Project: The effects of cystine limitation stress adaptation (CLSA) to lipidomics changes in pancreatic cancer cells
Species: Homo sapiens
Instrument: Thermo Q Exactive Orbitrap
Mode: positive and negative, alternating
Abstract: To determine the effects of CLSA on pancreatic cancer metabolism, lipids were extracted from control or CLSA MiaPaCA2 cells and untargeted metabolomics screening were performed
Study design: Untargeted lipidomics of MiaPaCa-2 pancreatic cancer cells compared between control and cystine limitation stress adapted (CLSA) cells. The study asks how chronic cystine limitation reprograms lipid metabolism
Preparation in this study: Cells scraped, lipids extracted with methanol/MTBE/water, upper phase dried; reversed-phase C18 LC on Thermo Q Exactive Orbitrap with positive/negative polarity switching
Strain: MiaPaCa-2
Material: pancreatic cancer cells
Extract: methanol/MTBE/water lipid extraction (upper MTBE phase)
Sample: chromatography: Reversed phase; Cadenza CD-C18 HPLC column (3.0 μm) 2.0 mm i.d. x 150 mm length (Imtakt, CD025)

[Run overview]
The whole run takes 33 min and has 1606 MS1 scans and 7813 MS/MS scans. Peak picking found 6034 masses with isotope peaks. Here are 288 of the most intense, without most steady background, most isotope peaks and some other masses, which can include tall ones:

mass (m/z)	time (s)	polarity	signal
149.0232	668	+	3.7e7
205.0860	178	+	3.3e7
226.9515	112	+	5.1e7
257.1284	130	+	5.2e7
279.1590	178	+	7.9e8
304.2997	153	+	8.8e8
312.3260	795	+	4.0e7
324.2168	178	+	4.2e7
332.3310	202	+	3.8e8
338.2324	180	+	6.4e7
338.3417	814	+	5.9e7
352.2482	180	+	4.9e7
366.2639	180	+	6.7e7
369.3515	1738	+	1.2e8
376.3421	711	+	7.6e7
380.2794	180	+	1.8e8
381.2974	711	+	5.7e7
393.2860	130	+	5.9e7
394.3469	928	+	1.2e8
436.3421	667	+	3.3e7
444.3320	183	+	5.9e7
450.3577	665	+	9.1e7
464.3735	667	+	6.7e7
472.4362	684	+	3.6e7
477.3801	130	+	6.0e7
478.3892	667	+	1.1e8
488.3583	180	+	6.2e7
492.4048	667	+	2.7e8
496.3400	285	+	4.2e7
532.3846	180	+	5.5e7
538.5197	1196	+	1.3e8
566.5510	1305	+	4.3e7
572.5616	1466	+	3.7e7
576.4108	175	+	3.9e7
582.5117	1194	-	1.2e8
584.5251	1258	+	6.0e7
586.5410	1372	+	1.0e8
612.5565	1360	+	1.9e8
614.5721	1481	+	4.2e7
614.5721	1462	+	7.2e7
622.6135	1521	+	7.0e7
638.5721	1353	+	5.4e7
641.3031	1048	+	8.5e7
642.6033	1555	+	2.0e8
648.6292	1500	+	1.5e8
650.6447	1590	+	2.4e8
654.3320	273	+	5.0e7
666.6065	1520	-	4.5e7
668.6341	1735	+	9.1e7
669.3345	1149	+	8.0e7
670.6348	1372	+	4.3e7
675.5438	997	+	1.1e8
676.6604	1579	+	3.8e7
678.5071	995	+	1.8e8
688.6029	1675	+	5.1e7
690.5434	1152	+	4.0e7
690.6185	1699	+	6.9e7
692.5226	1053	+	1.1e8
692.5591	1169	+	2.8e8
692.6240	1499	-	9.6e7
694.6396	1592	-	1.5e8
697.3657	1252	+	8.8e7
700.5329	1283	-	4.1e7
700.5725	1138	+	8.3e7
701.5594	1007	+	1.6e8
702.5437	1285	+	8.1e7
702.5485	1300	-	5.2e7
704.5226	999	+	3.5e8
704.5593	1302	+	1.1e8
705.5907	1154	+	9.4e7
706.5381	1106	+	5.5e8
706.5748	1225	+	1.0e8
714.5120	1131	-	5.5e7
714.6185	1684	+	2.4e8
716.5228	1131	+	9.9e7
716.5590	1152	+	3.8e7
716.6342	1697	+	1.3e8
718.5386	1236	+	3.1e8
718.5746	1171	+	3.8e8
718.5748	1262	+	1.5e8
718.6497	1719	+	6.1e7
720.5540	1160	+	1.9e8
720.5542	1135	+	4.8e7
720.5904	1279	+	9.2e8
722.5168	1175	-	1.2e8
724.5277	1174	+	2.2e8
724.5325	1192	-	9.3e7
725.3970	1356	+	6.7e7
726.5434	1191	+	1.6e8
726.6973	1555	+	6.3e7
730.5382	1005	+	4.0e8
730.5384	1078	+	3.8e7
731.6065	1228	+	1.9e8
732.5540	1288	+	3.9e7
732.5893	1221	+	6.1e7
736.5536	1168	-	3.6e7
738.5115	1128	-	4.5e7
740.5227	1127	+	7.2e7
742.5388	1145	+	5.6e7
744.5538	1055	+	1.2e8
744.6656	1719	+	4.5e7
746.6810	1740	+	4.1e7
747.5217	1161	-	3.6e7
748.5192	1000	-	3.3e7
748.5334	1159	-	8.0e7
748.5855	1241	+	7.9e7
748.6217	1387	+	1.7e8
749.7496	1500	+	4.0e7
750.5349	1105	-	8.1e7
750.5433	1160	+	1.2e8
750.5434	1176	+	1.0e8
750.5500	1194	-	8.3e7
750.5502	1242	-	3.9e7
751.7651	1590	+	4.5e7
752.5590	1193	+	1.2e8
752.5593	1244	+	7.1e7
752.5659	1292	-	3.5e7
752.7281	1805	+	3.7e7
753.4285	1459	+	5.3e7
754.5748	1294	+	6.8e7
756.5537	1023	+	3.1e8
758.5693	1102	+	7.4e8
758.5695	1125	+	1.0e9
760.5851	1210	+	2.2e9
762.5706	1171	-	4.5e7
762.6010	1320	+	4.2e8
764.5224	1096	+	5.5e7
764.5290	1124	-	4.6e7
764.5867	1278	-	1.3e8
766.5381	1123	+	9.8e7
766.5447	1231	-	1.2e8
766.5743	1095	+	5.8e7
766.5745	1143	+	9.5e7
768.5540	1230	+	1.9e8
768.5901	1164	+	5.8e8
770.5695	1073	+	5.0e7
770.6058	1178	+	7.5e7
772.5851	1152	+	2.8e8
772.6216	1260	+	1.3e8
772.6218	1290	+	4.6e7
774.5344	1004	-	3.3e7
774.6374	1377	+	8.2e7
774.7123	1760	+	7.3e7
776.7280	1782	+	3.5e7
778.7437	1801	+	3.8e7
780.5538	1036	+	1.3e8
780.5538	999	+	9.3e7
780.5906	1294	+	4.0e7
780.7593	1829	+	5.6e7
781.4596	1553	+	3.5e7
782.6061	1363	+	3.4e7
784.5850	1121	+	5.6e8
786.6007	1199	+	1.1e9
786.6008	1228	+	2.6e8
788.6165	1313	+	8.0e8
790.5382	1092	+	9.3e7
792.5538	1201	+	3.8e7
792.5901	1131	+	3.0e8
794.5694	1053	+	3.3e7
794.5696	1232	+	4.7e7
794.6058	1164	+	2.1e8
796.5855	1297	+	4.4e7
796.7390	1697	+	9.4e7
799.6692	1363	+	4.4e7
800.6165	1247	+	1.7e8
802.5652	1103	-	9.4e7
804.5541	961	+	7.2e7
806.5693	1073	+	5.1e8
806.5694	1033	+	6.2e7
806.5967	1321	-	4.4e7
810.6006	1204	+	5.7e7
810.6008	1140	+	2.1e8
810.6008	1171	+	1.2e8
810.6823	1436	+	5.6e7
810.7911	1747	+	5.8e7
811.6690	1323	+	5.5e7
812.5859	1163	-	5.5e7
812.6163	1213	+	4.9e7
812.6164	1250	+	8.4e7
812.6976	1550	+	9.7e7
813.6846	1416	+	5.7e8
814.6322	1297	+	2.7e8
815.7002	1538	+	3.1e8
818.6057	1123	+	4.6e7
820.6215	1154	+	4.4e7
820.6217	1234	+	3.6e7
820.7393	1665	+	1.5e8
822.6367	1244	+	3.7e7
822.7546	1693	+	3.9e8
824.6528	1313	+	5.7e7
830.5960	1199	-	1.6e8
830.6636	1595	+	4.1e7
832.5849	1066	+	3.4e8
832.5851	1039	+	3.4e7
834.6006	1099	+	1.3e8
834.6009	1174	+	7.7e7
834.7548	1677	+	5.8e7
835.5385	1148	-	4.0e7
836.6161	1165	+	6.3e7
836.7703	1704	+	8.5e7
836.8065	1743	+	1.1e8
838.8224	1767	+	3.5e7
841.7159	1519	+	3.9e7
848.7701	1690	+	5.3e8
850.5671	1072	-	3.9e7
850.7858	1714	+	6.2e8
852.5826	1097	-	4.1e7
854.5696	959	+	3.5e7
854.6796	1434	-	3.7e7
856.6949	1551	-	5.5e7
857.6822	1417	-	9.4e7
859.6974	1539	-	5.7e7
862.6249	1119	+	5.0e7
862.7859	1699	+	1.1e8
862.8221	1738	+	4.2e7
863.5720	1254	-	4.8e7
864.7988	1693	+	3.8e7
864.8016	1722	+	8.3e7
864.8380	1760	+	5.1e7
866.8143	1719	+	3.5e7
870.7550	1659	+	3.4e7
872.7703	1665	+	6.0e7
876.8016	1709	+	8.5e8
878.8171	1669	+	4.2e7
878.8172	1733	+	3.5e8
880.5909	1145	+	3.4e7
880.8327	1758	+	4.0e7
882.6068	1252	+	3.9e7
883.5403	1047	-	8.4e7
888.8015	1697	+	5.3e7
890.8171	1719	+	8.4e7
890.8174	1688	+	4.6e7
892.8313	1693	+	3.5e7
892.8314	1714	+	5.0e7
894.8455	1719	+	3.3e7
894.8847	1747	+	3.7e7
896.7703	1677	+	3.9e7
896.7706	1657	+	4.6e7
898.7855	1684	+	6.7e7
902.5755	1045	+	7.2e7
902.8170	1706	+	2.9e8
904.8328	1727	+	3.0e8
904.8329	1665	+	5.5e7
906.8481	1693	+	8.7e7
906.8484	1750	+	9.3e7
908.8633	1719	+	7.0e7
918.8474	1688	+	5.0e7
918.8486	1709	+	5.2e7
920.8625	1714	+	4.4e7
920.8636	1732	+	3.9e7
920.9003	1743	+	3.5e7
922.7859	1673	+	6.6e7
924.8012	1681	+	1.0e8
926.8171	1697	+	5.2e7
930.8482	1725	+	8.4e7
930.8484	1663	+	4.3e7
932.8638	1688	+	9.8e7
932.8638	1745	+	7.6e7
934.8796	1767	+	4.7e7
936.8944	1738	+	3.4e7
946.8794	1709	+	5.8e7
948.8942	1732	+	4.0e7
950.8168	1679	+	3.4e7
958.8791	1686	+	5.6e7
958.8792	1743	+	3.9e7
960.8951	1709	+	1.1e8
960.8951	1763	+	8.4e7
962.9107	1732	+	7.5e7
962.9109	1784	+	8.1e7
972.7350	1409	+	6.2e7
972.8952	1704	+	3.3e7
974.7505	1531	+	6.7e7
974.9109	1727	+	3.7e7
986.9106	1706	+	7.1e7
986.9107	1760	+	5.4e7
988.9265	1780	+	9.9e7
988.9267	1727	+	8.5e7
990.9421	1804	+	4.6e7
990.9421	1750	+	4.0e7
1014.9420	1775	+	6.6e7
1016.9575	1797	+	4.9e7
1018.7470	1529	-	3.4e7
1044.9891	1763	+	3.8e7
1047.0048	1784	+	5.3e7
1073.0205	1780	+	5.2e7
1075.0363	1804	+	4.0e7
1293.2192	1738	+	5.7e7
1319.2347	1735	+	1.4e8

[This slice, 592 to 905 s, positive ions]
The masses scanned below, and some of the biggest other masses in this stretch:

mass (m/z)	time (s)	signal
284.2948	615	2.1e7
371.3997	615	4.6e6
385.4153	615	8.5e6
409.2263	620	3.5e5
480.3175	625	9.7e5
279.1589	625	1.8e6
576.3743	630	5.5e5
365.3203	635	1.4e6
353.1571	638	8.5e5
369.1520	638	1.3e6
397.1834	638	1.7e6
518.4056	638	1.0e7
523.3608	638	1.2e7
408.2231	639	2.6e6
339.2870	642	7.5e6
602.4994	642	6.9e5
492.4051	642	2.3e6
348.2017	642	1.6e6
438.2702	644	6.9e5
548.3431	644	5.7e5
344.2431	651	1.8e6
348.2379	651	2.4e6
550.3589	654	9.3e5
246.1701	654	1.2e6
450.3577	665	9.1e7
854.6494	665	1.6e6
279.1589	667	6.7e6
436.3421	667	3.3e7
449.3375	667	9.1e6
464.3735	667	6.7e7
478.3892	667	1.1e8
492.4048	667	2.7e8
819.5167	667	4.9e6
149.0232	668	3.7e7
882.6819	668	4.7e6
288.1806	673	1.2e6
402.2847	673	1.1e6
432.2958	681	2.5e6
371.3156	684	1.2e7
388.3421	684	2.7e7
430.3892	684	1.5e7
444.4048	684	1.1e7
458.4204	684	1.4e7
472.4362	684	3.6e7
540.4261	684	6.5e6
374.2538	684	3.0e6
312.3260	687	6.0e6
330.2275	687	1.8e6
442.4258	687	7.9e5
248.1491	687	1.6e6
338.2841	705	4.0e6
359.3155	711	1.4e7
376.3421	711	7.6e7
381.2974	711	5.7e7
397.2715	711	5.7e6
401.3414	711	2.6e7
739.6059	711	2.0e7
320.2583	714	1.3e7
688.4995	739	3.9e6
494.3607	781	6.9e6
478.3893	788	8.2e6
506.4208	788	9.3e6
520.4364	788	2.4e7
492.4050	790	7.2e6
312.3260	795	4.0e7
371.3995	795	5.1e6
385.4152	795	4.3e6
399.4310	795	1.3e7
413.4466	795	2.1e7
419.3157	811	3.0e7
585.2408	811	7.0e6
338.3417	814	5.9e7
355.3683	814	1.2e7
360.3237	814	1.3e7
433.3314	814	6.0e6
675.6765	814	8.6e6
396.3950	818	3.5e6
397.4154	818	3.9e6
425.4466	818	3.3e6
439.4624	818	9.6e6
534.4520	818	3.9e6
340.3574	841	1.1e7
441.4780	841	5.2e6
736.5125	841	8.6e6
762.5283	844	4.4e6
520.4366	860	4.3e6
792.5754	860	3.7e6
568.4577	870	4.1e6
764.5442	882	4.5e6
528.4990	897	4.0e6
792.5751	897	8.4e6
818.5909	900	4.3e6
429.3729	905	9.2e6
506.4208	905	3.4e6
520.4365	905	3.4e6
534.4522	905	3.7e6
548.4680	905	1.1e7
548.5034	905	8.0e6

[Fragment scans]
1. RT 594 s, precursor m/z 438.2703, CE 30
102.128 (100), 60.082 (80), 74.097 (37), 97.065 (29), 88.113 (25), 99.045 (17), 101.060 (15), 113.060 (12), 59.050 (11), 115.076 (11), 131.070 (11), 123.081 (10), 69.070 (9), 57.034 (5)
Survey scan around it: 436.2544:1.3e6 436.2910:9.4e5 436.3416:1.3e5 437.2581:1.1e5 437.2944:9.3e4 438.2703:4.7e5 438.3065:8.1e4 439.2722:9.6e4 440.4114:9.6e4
By mass alone: 102.128 C6H16N+, 99.045 C5H7O2+, 97.065 C6H9O+, 88.113 C5H14N+, 74.097 C4H12N+.

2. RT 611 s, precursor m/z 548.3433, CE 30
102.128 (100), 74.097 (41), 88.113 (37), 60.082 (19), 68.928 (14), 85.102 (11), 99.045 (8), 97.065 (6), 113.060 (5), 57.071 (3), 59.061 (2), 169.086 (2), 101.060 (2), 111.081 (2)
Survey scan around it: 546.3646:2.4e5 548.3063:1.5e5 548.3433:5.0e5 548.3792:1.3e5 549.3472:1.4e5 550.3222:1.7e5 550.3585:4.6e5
Tentative formulas, best first: C27H50NO10+ 0.74. Assuming C27H50NO10+: assigned ions: 113.060 C6H9O2+, 99.045 C5H7O2+, 97.065 C6H9O+, 85.102 C6H13+.

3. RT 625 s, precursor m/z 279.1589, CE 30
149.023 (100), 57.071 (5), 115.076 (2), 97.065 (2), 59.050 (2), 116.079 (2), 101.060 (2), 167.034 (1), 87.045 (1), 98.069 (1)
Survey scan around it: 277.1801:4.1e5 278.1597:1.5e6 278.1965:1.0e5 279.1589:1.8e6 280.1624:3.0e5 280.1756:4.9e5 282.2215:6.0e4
Assigned ions: 149.023 C8H5O3+, 57.071 C4H9+. Likely formula C16H22O4 ([M+H]+, ion C16H23O4+). Confidence 0.98. Likely class: Benzene and substituted derivatives.

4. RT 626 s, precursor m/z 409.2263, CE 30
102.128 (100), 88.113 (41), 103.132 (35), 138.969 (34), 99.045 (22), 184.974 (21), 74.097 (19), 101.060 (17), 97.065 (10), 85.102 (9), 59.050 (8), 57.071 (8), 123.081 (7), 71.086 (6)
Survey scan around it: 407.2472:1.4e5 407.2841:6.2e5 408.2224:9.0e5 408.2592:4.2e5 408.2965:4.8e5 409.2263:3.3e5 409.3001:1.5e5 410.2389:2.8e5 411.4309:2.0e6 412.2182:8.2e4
Ion formula probably C18H34NO9+. The selected precursor is its M+1 isotope peak. Confidence 0.70.

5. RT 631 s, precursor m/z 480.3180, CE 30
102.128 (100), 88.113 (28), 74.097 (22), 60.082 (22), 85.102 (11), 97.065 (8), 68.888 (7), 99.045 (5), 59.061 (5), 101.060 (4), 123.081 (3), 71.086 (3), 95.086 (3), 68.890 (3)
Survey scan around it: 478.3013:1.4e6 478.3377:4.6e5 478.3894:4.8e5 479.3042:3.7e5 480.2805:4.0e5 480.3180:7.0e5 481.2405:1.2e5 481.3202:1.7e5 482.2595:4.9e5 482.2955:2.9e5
By mass alone: 102.128 C6H16N+, 97.065 C6H9O+, 88.113 C5H14N+, 85.102 C6H13+, 74.097 C4H12N+. Tentative formulas, best first: C23H46NO9+ 0.42.

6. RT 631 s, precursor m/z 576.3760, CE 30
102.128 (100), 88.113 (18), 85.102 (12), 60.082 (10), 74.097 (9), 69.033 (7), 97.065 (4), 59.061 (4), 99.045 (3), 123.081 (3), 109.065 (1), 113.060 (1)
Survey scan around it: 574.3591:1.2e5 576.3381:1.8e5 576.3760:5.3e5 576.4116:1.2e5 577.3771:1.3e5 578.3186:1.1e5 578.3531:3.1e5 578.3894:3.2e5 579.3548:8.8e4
By mass alone: 102.128 C6H16N+, 88.113 C5H14N+, 85.102 C6H13+, 74.097 C4H12N+. Tentative formulas, best first: C29H54NO10+ 0.14.

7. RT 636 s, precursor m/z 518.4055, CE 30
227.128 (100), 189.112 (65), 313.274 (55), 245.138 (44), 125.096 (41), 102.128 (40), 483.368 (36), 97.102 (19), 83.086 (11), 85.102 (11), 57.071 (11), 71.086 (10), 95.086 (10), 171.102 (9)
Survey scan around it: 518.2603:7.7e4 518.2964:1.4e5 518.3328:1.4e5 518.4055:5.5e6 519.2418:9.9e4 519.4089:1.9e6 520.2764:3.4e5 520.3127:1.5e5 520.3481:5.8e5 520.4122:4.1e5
The ion is C28H56NO7+. Confidence 1.00. Likely class: Glycerolipids.

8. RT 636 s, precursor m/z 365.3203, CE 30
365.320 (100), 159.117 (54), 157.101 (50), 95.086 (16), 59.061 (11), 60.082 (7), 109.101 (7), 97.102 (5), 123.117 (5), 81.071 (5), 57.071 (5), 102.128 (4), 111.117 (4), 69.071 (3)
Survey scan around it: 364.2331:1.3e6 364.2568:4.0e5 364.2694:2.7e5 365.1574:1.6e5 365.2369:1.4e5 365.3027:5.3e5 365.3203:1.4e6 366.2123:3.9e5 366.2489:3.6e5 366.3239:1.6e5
Fragment formulas: 159.117 C12H15+, 157.101 C12H13+, 123.117 C9H15+, 109.101 C8H13+, 97.102 C7H13+, 95.086 C7H11+. Ion formula probably C27H41+. Confidence 0.78.

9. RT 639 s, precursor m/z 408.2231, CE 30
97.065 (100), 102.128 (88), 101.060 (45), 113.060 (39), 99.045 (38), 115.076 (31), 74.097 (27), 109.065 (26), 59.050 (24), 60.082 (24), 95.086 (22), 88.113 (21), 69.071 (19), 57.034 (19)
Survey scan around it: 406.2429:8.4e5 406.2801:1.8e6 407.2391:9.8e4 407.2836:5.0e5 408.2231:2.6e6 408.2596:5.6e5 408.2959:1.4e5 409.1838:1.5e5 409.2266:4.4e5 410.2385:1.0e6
Peaks explained: 115.076 C6H11O2+, 113.060 C6H9O2+, 109.065 C7H9O+, 101.060 C5H9O2+, 99.045 C5H7O2+, 97.065 C6H9O+. Ion formula probably C18H34NO9+. Confidence 0.78.

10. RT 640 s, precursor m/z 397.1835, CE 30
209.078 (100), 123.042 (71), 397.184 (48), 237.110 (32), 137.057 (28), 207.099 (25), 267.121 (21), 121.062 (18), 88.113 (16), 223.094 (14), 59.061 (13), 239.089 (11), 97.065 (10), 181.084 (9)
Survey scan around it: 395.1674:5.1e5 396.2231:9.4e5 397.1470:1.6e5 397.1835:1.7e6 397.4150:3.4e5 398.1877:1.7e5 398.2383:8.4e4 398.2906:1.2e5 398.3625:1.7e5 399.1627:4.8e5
Peaks explained: 237.110 C11H18NaO4+, 209.078 C9H14NaO4+, 137.057 C6H10NaO2+, 123.042 C5H8NaO2+. Likely formula C18H30O8 ([M+Na]+, ion C18H30NaO8+). Confidence 0.88.

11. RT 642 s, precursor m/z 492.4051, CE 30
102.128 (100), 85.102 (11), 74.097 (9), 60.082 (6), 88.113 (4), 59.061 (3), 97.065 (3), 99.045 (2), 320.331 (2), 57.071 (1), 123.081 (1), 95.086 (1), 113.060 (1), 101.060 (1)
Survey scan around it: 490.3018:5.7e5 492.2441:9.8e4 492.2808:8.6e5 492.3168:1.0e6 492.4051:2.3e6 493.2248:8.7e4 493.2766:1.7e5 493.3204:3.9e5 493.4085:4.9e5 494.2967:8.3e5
Ion formula probably C30H54NO4+. Confidence 0.81.

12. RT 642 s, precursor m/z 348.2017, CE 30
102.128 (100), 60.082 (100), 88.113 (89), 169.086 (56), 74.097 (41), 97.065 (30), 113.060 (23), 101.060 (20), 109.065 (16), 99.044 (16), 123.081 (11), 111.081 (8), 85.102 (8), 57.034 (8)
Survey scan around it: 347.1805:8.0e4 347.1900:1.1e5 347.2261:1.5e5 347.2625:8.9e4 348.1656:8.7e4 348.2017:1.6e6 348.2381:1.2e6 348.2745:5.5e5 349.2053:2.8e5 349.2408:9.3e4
Fragments: 169.086 C9H13O3+, 113.060 C6H9O2+, 101.060 C5H9O2+, 97.065 C6H9O+. Ion formula probably C16H30NO7+. Confidence 0.70. The spectrum may be mixed.

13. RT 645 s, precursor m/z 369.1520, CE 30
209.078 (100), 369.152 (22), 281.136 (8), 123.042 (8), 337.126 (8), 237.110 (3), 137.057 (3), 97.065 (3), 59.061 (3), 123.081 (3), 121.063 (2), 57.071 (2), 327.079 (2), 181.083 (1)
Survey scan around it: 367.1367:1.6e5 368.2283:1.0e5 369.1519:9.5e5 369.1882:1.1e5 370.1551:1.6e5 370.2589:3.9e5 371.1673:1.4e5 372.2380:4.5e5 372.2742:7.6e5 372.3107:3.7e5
Assigned product ions: 281.136 C13H22NaO5+, 209.078 C9H14NaO4+, 123.042 C5H8NaO2+. Likely formula C16H26O8 ([M+Na]+, ion C16H26NaO8+). Confidence 0.98.

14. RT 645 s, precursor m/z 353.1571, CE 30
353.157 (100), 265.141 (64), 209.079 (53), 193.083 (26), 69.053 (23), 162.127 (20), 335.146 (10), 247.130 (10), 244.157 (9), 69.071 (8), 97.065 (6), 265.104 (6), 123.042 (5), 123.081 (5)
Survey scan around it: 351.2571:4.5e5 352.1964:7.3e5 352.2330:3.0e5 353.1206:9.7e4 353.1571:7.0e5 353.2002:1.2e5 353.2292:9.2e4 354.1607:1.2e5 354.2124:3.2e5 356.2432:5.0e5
Precursor loses H2O to 335.146. Ion formula probably C16H26NaO7+. This spectrum alone may not be enough to confirm it. Confidence 0.58.

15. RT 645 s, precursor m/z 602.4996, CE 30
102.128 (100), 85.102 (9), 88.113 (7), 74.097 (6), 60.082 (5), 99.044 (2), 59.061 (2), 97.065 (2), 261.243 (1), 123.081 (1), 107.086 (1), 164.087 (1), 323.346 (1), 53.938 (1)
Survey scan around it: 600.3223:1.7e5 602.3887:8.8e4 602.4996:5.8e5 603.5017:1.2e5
By mass alone: 102.128 C6H16N+, 88.113 C5H14N+, 85.102 C6H13+, 74.097 C4H12N+. Tentative formulas, best first: C34H68NO7+ 0.85.

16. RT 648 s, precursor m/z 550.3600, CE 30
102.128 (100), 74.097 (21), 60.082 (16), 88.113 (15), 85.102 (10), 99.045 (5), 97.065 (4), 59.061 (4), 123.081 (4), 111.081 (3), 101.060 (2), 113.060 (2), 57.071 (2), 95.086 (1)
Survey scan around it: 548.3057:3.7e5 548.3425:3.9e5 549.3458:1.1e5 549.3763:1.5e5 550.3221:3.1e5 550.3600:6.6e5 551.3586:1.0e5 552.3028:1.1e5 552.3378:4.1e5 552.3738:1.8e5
By mass alone: 102.128 C6H16N+, 99.045 C5H7O2+, 88.113 C5H14N+, 85.102 C6H13+, 74.097 C4H12N+. Tentative formulas, best first: C27H52NO10+ 0.39.

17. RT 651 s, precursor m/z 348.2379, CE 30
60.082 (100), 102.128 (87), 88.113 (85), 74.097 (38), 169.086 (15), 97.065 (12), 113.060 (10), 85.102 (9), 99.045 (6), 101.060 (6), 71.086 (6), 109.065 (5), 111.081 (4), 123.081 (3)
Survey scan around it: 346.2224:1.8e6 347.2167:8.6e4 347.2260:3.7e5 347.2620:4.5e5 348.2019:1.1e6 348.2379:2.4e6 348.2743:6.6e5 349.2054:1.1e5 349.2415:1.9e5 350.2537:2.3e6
Fragments: 169.086 C9H13O3+, 97.065 C6H9O+. Ion formula probably C17H34NO6+. Confidence 0.85.

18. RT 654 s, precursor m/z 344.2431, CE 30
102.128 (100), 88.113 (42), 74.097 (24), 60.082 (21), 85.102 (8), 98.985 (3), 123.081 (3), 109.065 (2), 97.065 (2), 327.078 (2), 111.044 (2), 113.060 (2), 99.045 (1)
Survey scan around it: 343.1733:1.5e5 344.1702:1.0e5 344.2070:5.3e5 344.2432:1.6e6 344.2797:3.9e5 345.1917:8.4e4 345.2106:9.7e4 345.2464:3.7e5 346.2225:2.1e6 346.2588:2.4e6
Assigned ions: 102.128 C6H16N+, 88.113 C5H14N+. Ion formula probably C18H34NO5+. Confidence 0.81.

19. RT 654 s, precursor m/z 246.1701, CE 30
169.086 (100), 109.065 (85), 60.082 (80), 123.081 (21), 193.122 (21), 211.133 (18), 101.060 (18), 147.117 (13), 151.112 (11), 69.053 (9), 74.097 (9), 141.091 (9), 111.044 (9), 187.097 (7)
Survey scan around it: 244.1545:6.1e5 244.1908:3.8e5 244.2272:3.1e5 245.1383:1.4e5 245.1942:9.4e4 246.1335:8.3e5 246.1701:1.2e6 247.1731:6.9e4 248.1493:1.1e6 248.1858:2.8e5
Assigned ions: 169.086 C9H13O3+, 123.081 C8H11O+, 109.065 C7H9O+. The ion is C12H24NO4+. Confidence 0.99.

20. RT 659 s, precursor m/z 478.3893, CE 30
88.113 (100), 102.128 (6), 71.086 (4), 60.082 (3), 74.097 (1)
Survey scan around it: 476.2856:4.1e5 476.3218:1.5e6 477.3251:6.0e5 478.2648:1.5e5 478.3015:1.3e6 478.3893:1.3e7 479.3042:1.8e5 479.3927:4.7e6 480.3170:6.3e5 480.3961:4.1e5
Peaks explained: 102.128 C6H16N+, 88.113 C5H14N+, 71.086 C5H11+. Ion formula probably C29H52NO4+. Confidence 0.84.

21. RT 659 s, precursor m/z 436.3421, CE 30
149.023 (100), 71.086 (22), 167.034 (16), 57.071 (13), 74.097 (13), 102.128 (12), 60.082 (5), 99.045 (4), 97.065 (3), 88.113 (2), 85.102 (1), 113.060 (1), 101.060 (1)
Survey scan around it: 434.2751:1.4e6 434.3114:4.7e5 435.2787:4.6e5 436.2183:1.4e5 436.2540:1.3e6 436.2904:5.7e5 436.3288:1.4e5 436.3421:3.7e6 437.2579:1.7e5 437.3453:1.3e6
Fragments: 167.034 C8H7O4+, 149.023 C8H5O3+, 71.086 C5H11+. Likely formula C26H42O4 ([M+NH4]+, ion C26H46NO4+). Confidence 0.90. Likely class: Benzene and substituted derivatives.
Ranked candidates for C26H42O4 [M+NH4]+:
  Dinonyl phthalate, CCCCCCCCCOC(=O)c1ccccc1C(=O)OCCCCCCCCC, p=0.11
  Octyl decyl phthalate, CCCCCCCCCCOC(=O)c1ccccc1C(=O)OCCCCCCCC, p=0.05
  1-O-heptyl 2-O-undecyl benzene-1,2-dicarboxylate, CCCCCCCCCCCOC(=O)c1ccccc1C(=O)OCCCCCCC, p=0.04
  bis(2-ethylheptyl) benzene-1,2-dicarboxylate, CCCCCC(CC)COC(=O)c1ccccc1C(=O)OCC(CC)CCCCC, p=0.03
  none of these, p=0.77

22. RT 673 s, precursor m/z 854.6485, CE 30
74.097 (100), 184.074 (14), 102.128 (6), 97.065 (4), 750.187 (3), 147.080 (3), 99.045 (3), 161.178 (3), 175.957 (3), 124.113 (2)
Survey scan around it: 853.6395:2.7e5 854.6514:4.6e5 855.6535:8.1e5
By mass alone: 102.128 C6H16N+, 74.097 C4H12N+.

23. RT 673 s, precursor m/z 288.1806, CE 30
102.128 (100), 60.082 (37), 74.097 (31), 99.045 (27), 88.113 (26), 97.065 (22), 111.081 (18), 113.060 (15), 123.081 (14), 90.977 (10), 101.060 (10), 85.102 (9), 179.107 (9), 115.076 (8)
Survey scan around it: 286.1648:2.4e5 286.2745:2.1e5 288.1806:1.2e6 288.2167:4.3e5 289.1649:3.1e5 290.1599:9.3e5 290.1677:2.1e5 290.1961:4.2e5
Fragment formulas: 113.060 C6H9O2+, 111.081 C7H11O+, 99.045 C5H7O2+, 97.065 C6H9O+. Ion formula probably C14H26NO5+. Confidence 0.85.

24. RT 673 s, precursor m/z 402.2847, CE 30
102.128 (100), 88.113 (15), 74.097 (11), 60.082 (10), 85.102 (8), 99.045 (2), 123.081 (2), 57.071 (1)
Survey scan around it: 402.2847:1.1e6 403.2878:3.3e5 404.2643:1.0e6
Assigned product ions: 102.128 C6H16N+, 88.113 C5H14N+, 85.102 C6H13+, 74.097 C4H12N+, 60.082 C3H10N+. Ion formula probably C21H40NO6+. Confidence 0.72.

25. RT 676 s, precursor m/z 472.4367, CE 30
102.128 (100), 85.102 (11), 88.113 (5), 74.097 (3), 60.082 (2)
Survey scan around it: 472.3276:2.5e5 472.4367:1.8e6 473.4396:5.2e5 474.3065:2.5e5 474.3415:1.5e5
Ion formula probably C28H58NO4+. A better scan would help confirm this. Confidence 0.89.

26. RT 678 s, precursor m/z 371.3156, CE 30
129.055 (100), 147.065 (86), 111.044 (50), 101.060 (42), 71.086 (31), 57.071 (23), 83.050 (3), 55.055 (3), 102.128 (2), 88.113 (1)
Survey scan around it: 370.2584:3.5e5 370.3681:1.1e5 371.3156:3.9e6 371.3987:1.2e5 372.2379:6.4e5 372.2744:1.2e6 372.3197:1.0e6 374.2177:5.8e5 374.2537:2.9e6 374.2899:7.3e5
Peaks explained: 147.065 C6H11O4+, 129.055 C6H9O3+, 111.044 C6H7O2+, 101.060 C5H9O2+. Level 2: Di(2-ethylhexyl) adipate | C22H42O4 | [M+H]+ | CCCCC(CC)COC(=O)CCCCC(=O)OCC(CC)CCCC. (Fatty Acyls)

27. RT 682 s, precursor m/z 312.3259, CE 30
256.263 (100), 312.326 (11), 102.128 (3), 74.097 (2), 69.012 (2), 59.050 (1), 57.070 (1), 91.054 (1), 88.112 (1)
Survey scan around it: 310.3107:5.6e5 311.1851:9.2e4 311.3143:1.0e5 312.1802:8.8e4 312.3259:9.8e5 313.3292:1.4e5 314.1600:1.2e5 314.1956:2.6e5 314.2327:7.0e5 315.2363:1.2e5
The ion is C20H42NO+. Confidence 0.99.

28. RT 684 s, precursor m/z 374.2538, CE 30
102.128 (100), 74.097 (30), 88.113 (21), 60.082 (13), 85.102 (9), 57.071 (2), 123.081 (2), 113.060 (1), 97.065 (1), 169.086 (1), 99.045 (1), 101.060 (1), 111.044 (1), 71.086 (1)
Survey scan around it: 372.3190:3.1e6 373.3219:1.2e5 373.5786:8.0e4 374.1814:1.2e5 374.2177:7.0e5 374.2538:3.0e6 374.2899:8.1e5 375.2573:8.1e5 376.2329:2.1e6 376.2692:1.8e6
Assigned ions: 102.128 C6H16N+, 88.113 C5H14N+, 85.102 C6H13+, 74.097 C4H12N+, 60.082 C3H10N+. Ion formula probably C19H36NO6+. Confidence 0.62.

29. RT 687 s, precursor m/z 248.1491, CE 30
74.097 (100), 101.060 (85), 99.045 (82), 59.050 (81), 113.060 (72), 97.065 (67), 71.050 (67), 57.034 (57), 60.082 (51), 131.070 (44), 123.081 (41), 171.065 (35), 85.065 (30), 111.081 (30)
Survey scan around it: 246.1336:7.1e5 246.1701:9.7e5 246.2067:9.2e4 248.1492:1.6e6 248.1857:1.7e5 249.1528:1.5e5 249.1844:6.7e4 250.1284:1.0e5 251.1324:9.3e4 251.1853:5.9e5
Assigned product ions: 101.060 C5H9O2+, 99.045 C5H7O2+, 59.050 C3H7O+. Ion formula probably C11H22NO5+. Confidence 0.87.

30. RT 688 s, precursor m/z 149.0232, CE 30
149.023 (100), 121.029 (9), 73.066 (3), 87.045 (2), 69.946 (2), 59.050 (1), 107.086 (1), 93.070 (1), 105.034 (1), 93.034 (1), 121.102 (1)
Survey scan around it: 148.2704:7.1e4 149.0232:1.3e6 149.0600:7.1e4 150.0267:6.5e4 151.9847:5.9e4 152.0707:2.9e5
Precursor loses CO to 121.029. Fragment formulas: 121.029 C7H5O2+, 105.034 C7H5O+, 93.034 C6H5O+. The ion is C8H5O3+.

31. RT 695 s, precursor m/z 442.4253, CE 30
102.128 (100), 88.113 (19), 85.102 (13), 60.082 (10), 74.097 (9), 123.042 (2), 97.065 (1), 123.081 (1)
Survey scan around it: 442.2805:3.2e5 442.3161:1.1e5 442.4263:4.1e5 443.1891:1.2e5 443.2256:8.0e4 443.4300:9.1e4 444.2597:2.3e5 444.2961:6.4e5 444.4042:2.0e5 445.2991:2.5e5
The ion is C27H56NO3+. Confidence 0.96.

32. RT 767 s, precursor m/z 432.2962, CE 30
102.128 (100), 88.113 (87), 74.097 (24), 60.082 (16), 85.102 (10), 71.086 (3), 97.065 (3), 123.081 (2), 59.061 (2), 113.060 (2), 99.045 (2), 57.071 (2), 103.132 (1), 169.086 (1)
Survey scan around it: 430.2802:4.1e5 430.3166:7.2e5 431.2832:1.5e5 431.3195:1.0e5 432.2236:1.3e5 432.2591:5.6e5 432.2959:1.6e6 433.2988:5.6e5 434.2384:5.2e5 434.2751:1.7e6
Ion formula probably C22H42NO7+. Confidence 0.50.

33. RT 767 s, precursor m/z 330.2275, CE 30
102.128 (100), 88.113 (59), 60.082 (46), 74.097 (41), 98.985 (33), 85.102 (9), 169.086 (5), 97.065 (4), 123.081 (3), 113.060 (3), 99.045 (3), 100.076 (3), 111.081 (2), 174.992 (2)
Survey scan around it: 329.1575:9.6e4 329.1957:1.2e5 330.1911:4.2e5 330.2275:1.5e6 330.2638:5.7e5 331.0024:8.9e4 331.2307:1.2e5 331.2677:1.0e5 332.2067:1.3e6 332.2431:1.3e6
Ion formula probably C17H32NO5+. Another ion of the same compound would help confirm this. Confidence 0.83.

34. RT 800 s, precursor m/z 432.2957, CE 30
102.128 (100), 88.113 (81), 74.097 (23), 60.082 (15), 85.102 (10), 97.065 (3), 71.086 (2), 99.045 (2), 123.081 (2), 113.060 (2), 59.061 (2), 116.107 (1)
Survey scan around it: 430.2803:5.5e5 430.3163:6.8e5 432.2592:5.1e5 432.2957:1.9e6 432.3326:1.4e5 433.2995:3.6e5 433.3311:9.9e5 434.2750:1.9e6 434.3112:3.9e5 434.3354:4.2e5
Ion formula probably C22H42NO7+. Confidence 0.50.

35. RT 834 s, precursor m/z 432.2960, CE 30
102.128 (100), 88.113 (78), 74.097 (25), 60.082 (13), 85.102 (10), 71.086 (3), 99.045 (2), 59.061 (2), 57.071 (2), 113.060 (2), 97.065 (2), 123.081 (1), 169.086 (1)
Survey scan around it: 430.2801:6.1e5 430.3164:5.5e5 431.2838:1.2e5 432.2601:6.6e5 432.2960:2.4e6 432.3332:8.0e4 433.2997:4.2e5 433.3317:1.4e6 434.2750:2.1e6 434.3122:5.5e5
Ion formula probably C22H42NO7+. Confidence 0.50.

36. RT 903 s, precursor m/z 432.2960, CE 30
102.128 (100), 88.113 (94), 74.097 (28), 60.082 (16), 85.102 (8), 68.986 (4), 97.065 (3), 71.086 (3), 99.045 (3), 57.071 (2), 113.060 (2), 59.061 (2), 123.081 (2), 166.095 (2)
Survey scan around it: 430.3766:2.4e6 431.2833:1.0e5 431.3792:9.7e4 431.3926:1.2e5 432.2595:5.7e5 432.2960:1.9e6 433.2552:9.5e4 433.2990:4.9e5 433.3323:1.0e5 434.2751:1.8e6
Ion formula probably C22H42NO7+. Confidence 0.50.

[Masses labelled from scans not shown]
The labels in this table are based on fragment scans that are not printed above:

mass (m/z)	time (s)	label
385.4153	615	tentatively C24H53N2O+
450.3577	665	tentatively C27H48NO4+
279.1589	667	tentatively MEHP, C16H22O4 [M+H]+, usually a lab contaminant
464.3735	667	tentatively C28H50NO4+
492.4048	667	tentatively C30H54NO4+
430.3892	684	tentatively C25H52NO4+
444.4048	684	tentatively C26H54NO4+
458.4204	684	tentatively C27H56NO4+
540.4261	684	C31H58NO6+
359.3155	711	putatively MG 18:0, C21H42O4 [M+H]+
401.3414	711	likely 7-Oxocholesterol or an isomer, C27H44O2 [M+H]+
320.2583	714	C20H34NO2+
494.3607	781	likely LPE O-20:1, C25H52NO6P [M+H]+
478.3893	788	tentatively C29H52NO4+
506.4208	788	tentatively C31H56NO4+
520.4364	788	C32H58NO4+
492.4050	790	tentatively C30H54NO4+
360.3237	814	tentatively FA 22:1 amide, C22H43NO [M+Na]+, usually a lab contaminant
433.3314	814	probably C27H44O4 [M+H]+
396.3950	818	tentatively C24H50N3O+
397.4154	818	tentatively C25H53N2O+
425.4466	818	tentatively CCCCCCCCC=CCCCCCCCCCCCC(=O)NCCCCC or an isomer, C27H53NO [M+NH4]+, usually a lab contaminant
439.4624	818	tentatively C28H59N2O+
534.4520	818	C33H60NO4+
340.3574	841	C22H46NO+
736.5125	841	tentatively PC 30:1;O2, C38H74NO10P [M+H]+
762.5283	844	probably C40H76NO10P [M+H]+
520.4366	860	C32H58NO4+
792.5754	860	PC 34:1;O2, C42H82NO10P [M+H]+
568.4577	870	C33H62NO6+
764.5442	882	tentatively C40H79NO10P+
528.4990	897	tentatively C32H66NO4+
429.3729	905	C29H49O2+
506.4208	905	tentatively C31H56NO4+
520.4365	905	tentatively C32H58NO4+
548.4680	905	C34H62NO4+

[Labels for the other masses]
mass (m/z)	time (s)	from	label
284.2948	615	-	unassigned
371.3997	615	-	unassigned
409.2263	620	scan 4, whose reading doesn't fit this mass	unassigned
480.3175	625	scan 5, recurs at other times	unassigned (perhaps background, or a peak's tail)
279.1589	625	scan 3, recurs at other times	probably C16H22O4 [M+H]+ (perhaps background, or a peak's tail)
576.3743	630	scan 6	unassigned
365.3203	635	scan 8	tentatively C27H41+
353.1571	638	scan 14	tentatively C16H26NaO7+
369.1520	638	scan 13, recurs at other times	probably C16H26O8 [M+Na]+ (perhaps background, or a peak's tail)
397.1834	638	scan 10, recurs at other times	probably C18H30O8 [M+Na]+ (perhaps background, or a peak's tail)
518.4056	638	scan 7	C28H56NO7+
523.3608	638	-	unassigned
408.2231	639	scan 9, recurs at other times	tentatively C18H34NO9+ (perhaps background, or a peak's tail)
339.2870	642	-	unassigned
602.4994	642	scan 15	unassigned
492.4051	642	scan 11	tentatively C30H54NO4+
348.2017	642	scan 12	tentatively C16H30NO7+ (the spectrum may be mixed)
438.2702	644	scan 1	unassigned
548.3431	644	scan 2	unassigned
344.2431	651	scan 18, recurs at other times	tentatively C18H34NO5+ (perhaps background, or a peak's tail)
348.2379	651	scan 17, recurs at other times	tentatively C17H34NO6+ (perhaps background, or a peak's tail)
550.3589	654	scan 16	unassigned
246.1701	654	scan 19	C12H24NO4+
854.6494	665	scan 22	unassigned
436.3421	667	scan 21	probably C26H42O4 [M+NH4]+
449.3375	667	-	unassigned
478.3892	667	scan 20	tentatively C29H52NO4+
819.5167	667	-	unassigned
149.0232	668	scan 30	probably C8H5O3+
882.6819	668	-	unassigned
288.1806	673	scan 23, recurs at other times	tentatively C14H26NO5+ (perhaps background, or a peak's tail)
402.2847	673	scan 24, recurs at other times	tentatively C21H40NO6+ (perhaps background, or a peak's tail)
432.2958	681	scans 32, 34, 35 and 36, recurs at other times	tentatively C22H42NO7+ (perhaps background, or a peak's tail)
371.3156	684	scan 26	putatively Di(2-ethylhexyl) adipate, C22H42O4 [M+H]+, usually a lab contaminant
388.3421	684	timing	probably [M+NH4]+ of the molecule that gives 371.3156 (putatively Di(2-ethylhexyl) adipate), usually a lab contaminant
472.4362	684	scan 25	tentatively C28H58NO4+
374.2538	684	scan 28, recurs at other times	tentatively C19H36NO6+ (perhaps background, or a peak's tail)
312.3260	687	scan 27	C20H42NO+
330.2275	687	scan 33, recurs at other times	tentatively C17H32NO5+ (perhaps background, or a peak's tail)
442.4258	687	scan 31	C27H56NO3+
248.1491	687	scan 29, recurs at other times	tentatively C11H22NO5+ (perhaps background, or a peak's tail)
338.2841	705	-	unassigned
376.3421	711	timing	probably [M+NH4]+ of the molecule that gives 359.3155 (putatively MG 18:0)
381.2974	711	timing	probably [M+Na]+ of the molecule that gives 359.3155 (putatively MG 18:0)
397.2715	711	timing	probably [M+K]+ of the molecule that gives 359.3155 (putatively MG 18:0)
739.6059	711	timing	probably [2M+Na]+ of the molecule that gives 359.3155 (putatively MG 18:0)
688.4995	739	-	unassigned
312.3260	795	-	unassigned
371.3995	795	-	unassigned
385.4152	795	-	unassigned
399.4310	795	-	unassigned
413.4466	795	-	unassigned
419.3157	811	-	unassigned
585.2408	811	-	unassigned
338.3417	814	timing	probably [M+H]+ of the molecule that gives 360.3237 (tentatively FA 22:1 amide), usually a lab contaminant
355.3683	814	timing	probably [M+NH4]+ of the molecule that gives 360.3237 (tentatively FA 22:1 amide), usually a lab contaminant
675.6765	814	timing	probably [2M+H]+ of the molecule that gives 360.3237 (tentatively FA 22:1 amide), usually a lab contaminant
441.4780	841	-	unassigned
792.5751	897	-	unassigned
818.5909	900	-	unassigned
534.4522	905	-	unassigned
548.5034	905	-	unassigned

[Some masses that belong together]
- At 684 s, 2 masses probably come from one molecule, putatively Di(2-ethylhexyl) adipate (C22H42O4), usually a lab contaminant: 371.3156 [M+H]+ and 388.3421 [M+NH4]+.
- At 711 s, 5 masses probably come from one molecule, putatively MG 18:0 (C21H42O4): 359.3155 [M+H]+, 381.2974 [M+Na]+, 376.3421 [M+NH4]+, 397.2715 [M+K]+ and 739.6059 [2M+Na]+.
- At 814 s, 4 masses probably come from one molecule, tentatively FA 22:1 amide (C22H43NO), usually a lab contaminant: 360.3237 [M+Na]+, 338.3417 [M+H]+, 355.3683 [M+NH4]+ and 675.6765 [2M+H]+.